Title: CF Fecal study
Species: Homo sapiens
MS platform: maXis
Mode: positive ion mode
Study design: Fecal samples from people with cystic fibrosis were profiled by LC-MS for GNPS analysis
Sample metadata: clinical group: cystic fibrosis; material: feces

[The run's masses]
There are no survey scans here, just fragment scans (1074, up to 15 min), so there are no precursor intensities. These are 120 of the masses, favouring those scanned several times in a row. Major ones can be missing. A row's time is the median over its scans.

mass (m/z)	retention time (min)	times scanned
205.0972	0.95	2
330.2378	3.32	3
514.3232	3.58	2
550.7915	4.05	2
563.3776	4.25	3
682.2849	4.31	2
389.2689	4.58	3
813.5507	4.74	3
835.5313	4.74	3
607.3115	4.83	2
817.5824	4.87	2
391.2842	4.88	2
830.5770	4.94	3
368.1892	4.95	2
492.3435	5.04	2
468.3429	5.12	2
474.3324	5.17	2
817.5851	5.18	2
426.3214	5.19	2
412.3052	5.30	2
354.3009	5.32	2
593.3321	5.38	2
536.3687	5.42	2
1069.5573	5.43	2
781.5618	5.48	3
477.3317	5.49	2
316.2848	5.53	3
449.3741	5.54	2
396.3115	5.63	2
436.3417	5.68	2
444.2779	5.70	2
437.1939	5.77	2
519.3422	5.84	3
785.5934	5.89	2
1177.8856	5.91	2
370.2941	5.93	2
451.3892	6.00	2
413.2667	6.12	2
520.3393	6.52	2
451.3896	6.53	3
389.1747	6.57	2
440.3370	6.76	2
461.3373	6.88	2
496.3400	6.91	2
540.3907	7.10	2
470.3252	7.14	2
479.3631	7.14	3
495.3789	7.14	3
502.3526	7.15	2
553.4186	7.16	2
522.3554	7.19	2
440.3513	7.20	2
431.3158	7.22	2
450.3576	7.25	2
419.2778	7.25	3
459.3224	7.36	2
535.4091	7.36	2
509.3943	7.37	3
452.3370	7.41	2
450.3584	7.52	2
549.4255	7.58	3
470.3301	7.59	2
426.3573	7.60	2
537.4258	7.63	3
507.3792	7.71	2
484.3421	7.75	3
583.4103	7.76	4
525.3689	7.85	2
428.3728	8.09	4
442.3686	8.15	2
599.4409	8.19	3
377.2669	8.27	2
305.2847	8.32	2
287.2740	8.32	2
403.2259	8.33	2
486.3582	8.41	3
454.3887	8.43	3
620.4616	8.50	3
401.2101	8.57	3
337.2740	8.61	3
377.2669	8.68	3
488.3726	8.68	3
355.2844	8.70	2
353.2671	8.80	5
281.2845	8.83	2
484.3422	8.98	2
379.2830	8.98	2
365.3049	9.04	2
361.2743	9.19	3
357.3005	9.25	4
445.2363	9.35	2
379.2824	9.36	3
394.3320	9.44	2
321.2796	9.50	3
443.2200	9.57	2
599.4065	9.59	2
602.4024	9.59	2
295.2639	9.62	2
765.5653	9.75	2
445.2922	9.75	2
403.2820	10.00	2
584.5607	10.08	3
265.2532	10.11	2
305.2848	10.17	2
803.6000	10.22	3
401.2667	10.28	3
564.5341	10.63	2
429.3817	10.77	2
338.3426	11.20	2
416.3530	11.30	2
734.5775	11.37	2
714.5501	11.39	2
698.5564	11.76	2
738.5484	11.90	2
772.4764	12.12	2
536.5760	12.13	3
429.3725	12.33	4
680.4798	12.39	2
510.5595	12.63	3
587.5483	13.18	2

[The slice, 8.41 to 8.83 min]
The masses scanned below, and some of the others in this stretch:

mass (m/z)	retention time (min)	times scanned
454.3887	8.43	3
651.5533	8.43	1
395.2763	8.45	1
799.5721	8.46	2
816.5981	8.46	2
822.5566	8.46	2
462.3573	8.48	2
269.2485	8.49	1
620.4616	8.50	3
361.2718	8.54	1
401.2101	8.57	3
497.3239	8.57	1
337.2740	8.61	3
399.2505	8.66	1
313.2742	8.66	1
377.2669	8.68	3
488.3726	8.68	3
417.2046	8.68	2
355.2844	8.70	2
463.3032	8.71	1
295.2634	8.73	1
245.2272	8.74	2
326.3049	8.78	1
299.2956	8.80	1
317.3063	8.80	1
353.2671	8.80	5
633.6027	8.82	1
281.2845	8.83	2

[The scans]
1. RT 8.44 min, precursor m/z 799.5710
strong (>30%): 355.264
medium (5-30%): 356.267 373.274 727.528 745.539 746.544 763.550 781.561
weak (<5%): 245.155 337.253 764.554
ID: [M+H]+ of C48H78O9; a weak lead is CC(CCC(=O)OC1CCC2(C)C(C1)CC(O)C1C2CC(O)C2(C)C(C(C)CCC(=O)O)CCC12)C1CCC2C3C(O)CC4CC(O)CCC4(C)C3CC(O)C12C or something close to it. Confidence 0.52.
Annotated peaks: 337.253: C24H33O+; 355.264: C24H35O2+; 373.274: C24H37O3+; 727.528: C48H71O5+; 745.539: C48H73O6+ (loss of 3 H2O); 763.550: C48H75O7+ (loss of 2 H2O); 781.561: C48H77O8+ (loss of H2O)
Chance of each structure for C48H78O9 [M+H]+: 0.35 CC(CCC(=O)OC1CCC2(C)C(C1)CC(O)C1C2CC(O)C2(C)C(C(C)CCC(=O)O)CCC12)C1CCC2C3C(O)CC4CC(O)CCC4(C)C3CC(O)C12C; 0.07 CC(CCC(=O)OC(=O)CCC(C)C1CCC2C3C(O)CC4CC(O)CCC4(C)C3CC(O)C12C)C1CCC2C3C(O)CC4CC(O)CCC4(C)C3CC(O)C12C; 0.58 not listed

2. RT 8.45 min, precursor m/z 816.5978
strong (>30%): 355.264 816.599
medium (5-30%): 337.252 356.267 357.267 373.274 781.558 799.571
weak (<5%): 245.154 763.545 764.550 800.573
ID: Appears at about the same time as scan 1, and the two masses fit one molecule, C48H78O9, as [M+H]+ there and [M+NH4]+ here. The ion is then C48H82NO9+.
Annotated peaks: 245.154: C16H21O2+; 337.252: C24H33O+; 355.264: C24H35O2+; 373.274: C24H37O3+; 781.558: C48H77O8+ (loss of H2O + NH3); 799.571: C48H79O9+ (loss of NH3); 816.599: C48H82NO9+ precursor
Chance of each structure for C48H78O9 [M+NH4]+: 0.37 CC(CCC(=O)OC1CCC2(C)C(C1)CC(O)C1C2CC(O)C2(C)C(C(C)CCC(=O)O)CCC12)C1CCC2C3C(O)CC4CC(O)CCC4(C)C3CC(O)C12C; 0.09 CC(CCC(=O)OC(=O)CCC(C)C1CCC2C3C(O)CC4CC(O)CCC4(C)C3CC(O)C12C)C1CCC2C3C(O)CC4CC(O)CCC4(C)C3CC(O)C12C; 0.06 CC(CCC(=O)O)C1CCC2C3C(O)CC4CCCC(C5CC(O)CC6CC(O)C7C8CCC(C(C)CCC(=O)O)C8(C)C(O)CC7C65C)C4(C)C3CC(O)C12C; 0.48 not listed

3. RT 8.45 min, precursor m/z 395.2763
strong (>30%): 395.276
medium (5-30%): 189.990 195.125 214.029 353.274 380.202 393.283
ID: Ion formula probably C21H40NaO5+. This scan alone may not settle the call.

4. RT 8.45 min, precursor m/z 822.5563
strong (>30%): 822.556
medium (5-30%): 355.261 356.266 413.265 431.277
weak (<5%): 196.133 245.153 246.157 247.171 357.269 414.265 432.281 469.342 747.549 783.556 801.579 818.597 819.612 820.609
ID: Ion formula probably C48H78NaO9+. The selected precursor is its M+1 isotope peak.

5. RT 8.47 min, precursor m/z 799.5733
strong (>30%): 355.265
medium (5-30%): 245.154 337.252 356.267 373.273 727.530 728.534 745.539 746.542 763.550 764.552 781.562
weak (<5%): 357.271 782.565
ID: Ion formula probably C48H79O9+.

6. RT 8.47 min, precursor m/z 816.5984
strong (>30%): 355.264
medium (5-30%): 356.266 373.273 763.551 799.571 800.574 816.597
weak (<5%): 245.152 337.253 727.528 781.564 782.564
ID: Appears at about the same time as scan 1, and together they fit one molecule, C48H78O9, as [M+H]+ there and [M+NH4]+ here. That would make the ion C48H82NO9+.
Annotated peaks: 245.152: C16H21O2+; 337.253: C24H33O+; 355.264: C24H35O2+; 373.273: C24H37O3+; 727.528: C48H71O5+; 763.551: C48H75O7+ (loss of 2 H2O + NH3); 781.564: C48H77O8+ (loss of H2O + NH3); 799.571: C48H79O9+ (loss of NH3); 816.597: C48H82NO9+ precursor
Chance of each structure for C48H78O9 [M+NH4]+: 0.38 CC(CCC(=O)OC1CCC2(C)C(C1)CC(O)C1C2CC(O)C2(C)C(C(C)CCC(=O)O)CCC12)C1CCC2C3C(O)CC4CC(O)CCC4(C)C3CC(O)C12C; 0.09 CC(CCC(=O)OC(=O)CCC(C)C1CCC2C3C(O)CC4CC(O)CCC4(C)C3CC(O)C12C)C1CCC2C3C(O)CC4CC(O)CCC4(C)C3CC(O)C12C; 0.06 CC(CCC(=O)O)C1CCC2C3C(O)CC4CCCC(C5CC(O)CC6CC(O)C7C8CCC(C(C)CCC(=O)O)C8(C)C(O)CC7C65C)C4(C)C3CC(O)C12C; 0.47 not listed

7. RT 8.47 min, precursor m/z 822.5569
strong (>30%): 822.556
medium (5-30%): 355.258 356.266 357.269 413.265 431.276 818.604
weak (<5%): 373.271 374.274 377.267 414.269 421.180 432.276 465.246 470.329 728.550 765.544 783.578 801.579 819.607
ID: Ion formula probably C48H78NaO9+. The selected precursor is its M+1 isotope peak.

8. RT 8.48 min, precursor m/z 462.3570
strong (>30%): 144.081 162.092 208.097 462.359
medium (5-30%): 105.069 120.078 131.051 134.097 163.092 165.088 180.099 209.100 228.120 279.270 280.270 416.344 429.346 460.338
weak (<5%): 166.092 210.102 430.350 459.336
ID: Low-mass fragments fit 144.081 C10H10N+, 134.097 C9H12N+.

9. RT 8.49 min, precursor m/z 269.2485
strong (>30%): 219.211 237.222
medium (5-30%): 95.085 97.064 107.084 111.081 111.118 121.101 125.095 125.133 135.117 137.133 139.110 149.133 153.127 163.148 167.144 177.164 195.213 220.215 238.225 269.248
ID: Likely formula C17H32O2 ([M+H]+, ion C17H33O2+). Confidence 0.71. Class: Fatty Acyls.
Annotated peaks: 95.085: C7H11+; 97.064: C6H9O+; 111.081: C7H11O+; 121.101: C9H13+; 125.133: C9H17+; 135.117: C10H15+; 137.133: C10H17+; 153.127: C10H17O+; 219.211: C16H27+; 237.222: C16H29O+ (loss of CH4O); 269.248: C17H33O2+ precursor

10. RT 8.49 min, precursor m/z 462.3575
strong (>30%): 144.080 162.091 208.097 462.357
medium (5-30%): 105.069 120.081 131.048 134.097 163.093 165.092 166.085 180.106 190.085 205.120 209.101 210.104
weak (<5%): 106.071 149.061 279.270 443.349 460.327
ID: Ion formula probably C28H48NO4+. This ion alone may not settle the call. Confidence 0.55.
Annotated peaks: 105.069: C8H9+; 120.081: C8H10N+; 131.048: C9H7O+; 134.097: C9H12N+; 144.080: C10H10N+; 162.091: C10H12NO+; 165.092: C10H13O2+; 166.085: C9H12NO2+; 190.085: C11H12NO2+; 208.097: C11H14NO3+; 462.357: C28H48NO4+ precursor

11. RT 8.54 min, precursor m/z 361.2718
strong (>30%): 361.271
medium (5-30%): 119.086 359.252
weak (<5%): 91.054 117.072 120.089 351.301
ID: Low-mass fragments fit 119.086 C9H11+, 91.054 C7H7+.

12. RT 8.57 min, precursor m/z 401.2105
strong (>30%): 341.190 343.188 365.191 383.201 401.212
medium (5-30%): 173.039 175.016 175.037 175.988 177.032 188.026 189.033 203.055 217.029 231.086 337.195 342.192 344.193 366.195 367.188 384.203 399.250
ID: Mass differences fit H2O to 383.201, C2H4O2 to 341.190.

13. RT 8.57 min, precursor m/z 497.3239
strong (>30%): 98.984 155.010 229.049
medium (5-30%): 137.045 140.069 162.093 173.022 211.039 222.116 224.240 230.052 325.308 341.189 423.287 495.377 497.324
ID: Probably LPG O-18:1, C24H49O8P, as [M+H]+. Confidence 0.88.
Annotated peaks: 98.984: H4O4P+; 137.045: C4H9O5+; 155.010: C3H8O5P+; 173.022: C3H10O6P+; 423.287: C21H44O6P+ (loss of C3H6O2); 497.324: C24H50O8P+ precursor

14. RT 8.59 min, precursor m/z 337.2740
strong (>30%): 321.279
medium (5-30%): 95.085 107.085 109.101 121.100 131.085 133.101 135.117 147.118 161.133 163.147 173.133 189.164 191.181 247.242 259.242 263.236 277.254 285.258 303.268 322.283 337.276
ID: The ion is C21H37O3+. Confidence 0.97.
Annotated peaks: 95.085: C7H11+; 107.085: C8H11+; 109.101: C8H13+; 121.100: C9H13+; 131.085: C10H11+; 133.101: C10H13+; 135.117: C10H15+; 161.133: C12H17+; 163.147: C12H19+; 173.133: C13H17+; 189.164: C14H21+; 247.242: C18H31+ (loss of C3H6O3); 259.242: C19H31+ (loss of C2H6O3); 263.236: C18H31O+ (loss of C3H6O2); 277.254: C19H33O+ (loss of C2H4O2); 337.276: C21H37O3+ precursor
Chance of each structure for C21H36O3 [M+H]+: 0.09 Pregnanetriol, CC(O)C1(O)CCC2C3CCC4CC(O)CCC4(C)C3CCC21C; 0.03 [(9Z,12Z,15Z)-octadeca-9,12,15-trienyl] 2-hydroxypropanoate, CCC=CCC=CCC=CCCCCCCCCOC(=O)C(C)O; 0.88 not listed

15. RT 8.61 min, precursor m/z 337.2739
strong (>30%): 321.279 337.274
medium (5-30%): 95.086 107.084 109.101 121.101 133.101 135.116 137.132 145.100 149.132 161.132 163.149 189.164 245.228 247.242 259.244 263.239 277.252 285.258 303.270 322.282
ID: The ion is C21H37O3+.

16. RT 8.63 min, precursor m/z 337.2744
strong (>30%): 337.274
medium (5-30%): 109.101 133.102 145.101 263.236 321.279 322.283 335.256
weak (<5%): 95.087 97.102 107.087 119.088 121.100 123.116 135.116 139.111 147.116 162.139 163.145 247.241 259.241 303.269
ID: The ion is C21H37O3+.

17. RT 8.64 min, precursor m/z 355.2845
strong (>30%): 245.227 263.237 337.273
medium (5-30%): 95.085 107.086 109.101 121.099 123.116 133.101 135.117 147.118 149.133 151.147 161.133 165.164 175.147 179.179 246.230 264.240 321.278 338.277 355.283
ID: Likely formula C21H38O4 ([M+H]+, ion C21H39O4+). Confidence 0.96. Class: Fatty Acyls.
Annotated peaks: 95.085: C7H11+; 107.086: C8H11+; 109.101: C8H13+; 123.116: C9H15+; 133.101: C10H13+; 135.117: C10H15+; 147.118: C11H15+; 149.133: C11H17+; 151.147: C11H19+; 161.133: C12H17+; 165.164: C12H21+; 175.147: C13H19+; 179.179: C13H23+; 245.227: C18H29+; 263.237: C18H31O+ (loss of C3H8O3); 337.273: C21H37O3+ (loss of H2O); 355.283: C21H39O4+ precursor

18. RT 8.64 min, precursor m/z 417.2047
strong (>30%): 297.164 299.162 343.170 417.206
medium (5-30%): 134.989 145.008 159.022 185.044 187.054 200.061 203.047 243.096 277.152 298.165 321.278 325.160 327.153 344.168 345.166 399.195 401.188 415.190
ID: Mass differences fit H2O to 399.195.

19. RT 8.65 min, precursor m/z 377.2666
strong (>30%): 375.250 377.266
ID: Appears at about the same time as scan 17, and together they fit one molecule, C21H38O4, as [M+H]+ there and [M+Na]+ here. So this ion is probably C21H38NaO4+.

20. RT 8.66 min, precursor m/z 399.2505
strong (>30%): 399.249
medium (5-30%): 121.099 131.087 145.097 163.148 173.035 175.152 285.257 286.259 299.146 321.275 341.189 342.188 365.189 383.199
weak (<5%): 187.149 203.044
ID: Low-mass fragments fit 163.148 C12H19+, 145.097 C6H13N2O2+.

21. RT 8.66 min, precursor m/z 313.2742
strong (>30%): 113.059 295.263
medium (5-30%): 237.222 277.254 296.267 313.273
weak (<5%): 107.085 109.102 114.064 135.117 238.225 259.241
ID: Ion formula probably C19H37O3+. This ion alone may not settle the call. Confidence 0.90.
Annotated peaks: 107.085: C8H11+; 109.102: C8H13+; 113.059: C6H9O2+; 135.117: C10H15+; 237.222: C16H29O+ (loss of C3H8O2); 259.241: C19H31+ (loss of 3 H2O); 277.254: C19H33O+ (loss of 2 H2O); 295.263: C19H35O2+ (loss of H2O); 313.273: C19H37O3+ precursor

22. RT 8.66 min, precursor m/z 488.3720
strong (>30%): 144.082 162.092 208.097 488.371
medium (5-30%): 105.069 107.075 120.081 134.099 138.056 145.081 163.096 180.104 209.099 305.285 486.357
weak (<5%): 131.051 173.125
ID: Low-mass fragments fit 120.081 C8H10N+, 105.069 C8H9+.

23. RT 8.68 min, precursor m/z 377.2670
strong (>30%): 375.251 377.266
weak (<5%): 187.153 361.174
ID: Appears at about the same time as scan 17, and the two masses fit one molecule, C21H38O4, as [M+H]+ there and [M+Na]+ here. So this ion is probably C21H38NaO4+.

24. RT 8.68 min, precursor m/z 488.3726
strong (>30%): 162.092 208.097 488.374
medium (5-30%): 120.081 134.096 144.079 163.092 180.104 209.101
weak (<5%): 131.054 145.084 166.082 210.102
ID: Ion formula probably C30H50NO4+. Confidence 0.59.
Annotated peaks: 120.081: C8H10N+; 134.096: C9H12N+; 162.092: C10H12NO+; 208.097: C11H14NO3+; 488.374: C30H50NO4+ precursor

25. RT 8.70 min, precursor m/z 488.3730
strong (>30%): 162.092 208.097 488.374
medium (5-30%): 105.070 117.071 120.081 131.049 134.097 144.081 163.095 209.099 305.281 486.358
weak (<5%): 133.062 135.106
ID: Ion formula probably C30H50NO4+. Confidence 0.59.
Annotated peaks: 105.070: C8H9+; 120.081: C8H10N+; 131.049: C9H7O+; 134.097: C9H12N+; 144.081: C10H10N+; 162.092: C10H12NO+; 208.097: C11H14NO3+; 488.374: C30H50NO4+ precursor

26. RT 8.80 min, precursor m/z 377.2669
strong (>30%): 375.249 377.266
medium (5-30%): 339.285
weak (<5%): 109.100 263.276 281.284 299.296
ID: Appears at about the same time as scan 17, and together they fit one molecule, C21H38O4, as [M+H]+ there and [M+Na]+ here. So this ion is probably C21H38NaO4+.

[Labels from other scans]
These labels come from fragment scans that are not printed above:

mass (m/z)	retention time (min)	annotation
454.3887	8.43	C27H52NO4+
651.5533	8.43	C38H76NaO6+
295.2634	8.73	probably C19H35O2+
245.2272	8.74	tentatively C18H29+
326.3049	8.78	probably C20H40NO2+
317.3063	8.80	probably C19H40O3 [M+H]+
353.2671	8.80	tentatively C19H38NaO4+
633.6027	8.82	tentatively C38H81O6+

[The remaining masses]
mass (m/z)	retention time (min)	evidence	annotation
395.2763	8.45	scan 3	tentatively C21H40NaO5+
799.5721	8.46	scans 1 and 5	tentatively CC(CCC(=O)OC1CCC2(C)C(C1)CC(O)C1C2CC(O)C2(C)C(C(C)CCC(=O)O)CCC12)C1CCC2C3C(O)CC4CC(O)CCC4(C)C3CC(O)C12C or an isomer, C48H78O9 [M+H]+
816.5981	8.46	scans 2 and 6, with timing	probably [M+NH4]+ of the molecule that gives 799.5721 (C48H78O9)
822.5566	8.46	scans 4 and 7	perhaps an isotope peak of C48H78NaO9+
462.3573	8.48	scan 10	tentatively C28H48NO4+
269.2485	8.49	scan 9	probably C17H32O2 [M+H]+
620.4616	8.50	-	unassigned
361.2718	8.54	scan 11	unassigned
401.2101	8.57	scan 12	unassigned
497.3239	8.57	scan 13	likely LPG O-18:1, C24H49O8P [M+H]+
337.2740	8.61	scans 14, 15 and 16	C21H37O3+
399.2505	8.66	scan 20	unassigned
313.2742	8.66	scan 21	tentatively C19H37O3+
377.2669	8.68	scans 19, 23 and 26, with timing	probably [M+Na]+ of the molecule that gives 355.2844 (C21H38O4)
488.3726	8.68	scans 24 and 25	tentatively C30H50NO4+
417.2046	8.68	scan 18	unassigned
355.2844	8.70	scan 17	probably C21H38O4 [M+H]+
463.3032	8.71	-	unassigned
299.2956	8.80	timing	probably [M+H-H2O]+ of the molecule that gives 317.3063 (C19H40O3)
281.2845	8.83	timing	probably [M+H-2H2O]+ of the molecule that gives 317.3063 (C19H40O3)

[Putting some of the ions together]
- At 8.46 min, 2 masses probably come from one molecule, tentatively CC(CCC(=O)OC1CCC2(C)C(C1)CC(O)C1C2CC(O)C2(C)C(C(C)CCC(=O)O)CCC12)C1CCC2C3C(O)CC4CC(O)CCC4(C)C3CC(O)C12C or an isomer (C48H78O9): 799.5721 [M+H]+ and 816.5981 [M+NH4]+.
- At 8.70 min, 2 masses probably come from one molecule, C21H38O4: 355.2844 [M+H]+ and 377.2669 [M+Na]+.
- At 8.80 min, 3 masses probably come from one molecule, C19H40O3: 317.3063 [M+H]+, 299.2956 [M+H-H2O]+ and 281.2845 [M+H-2H2O]+.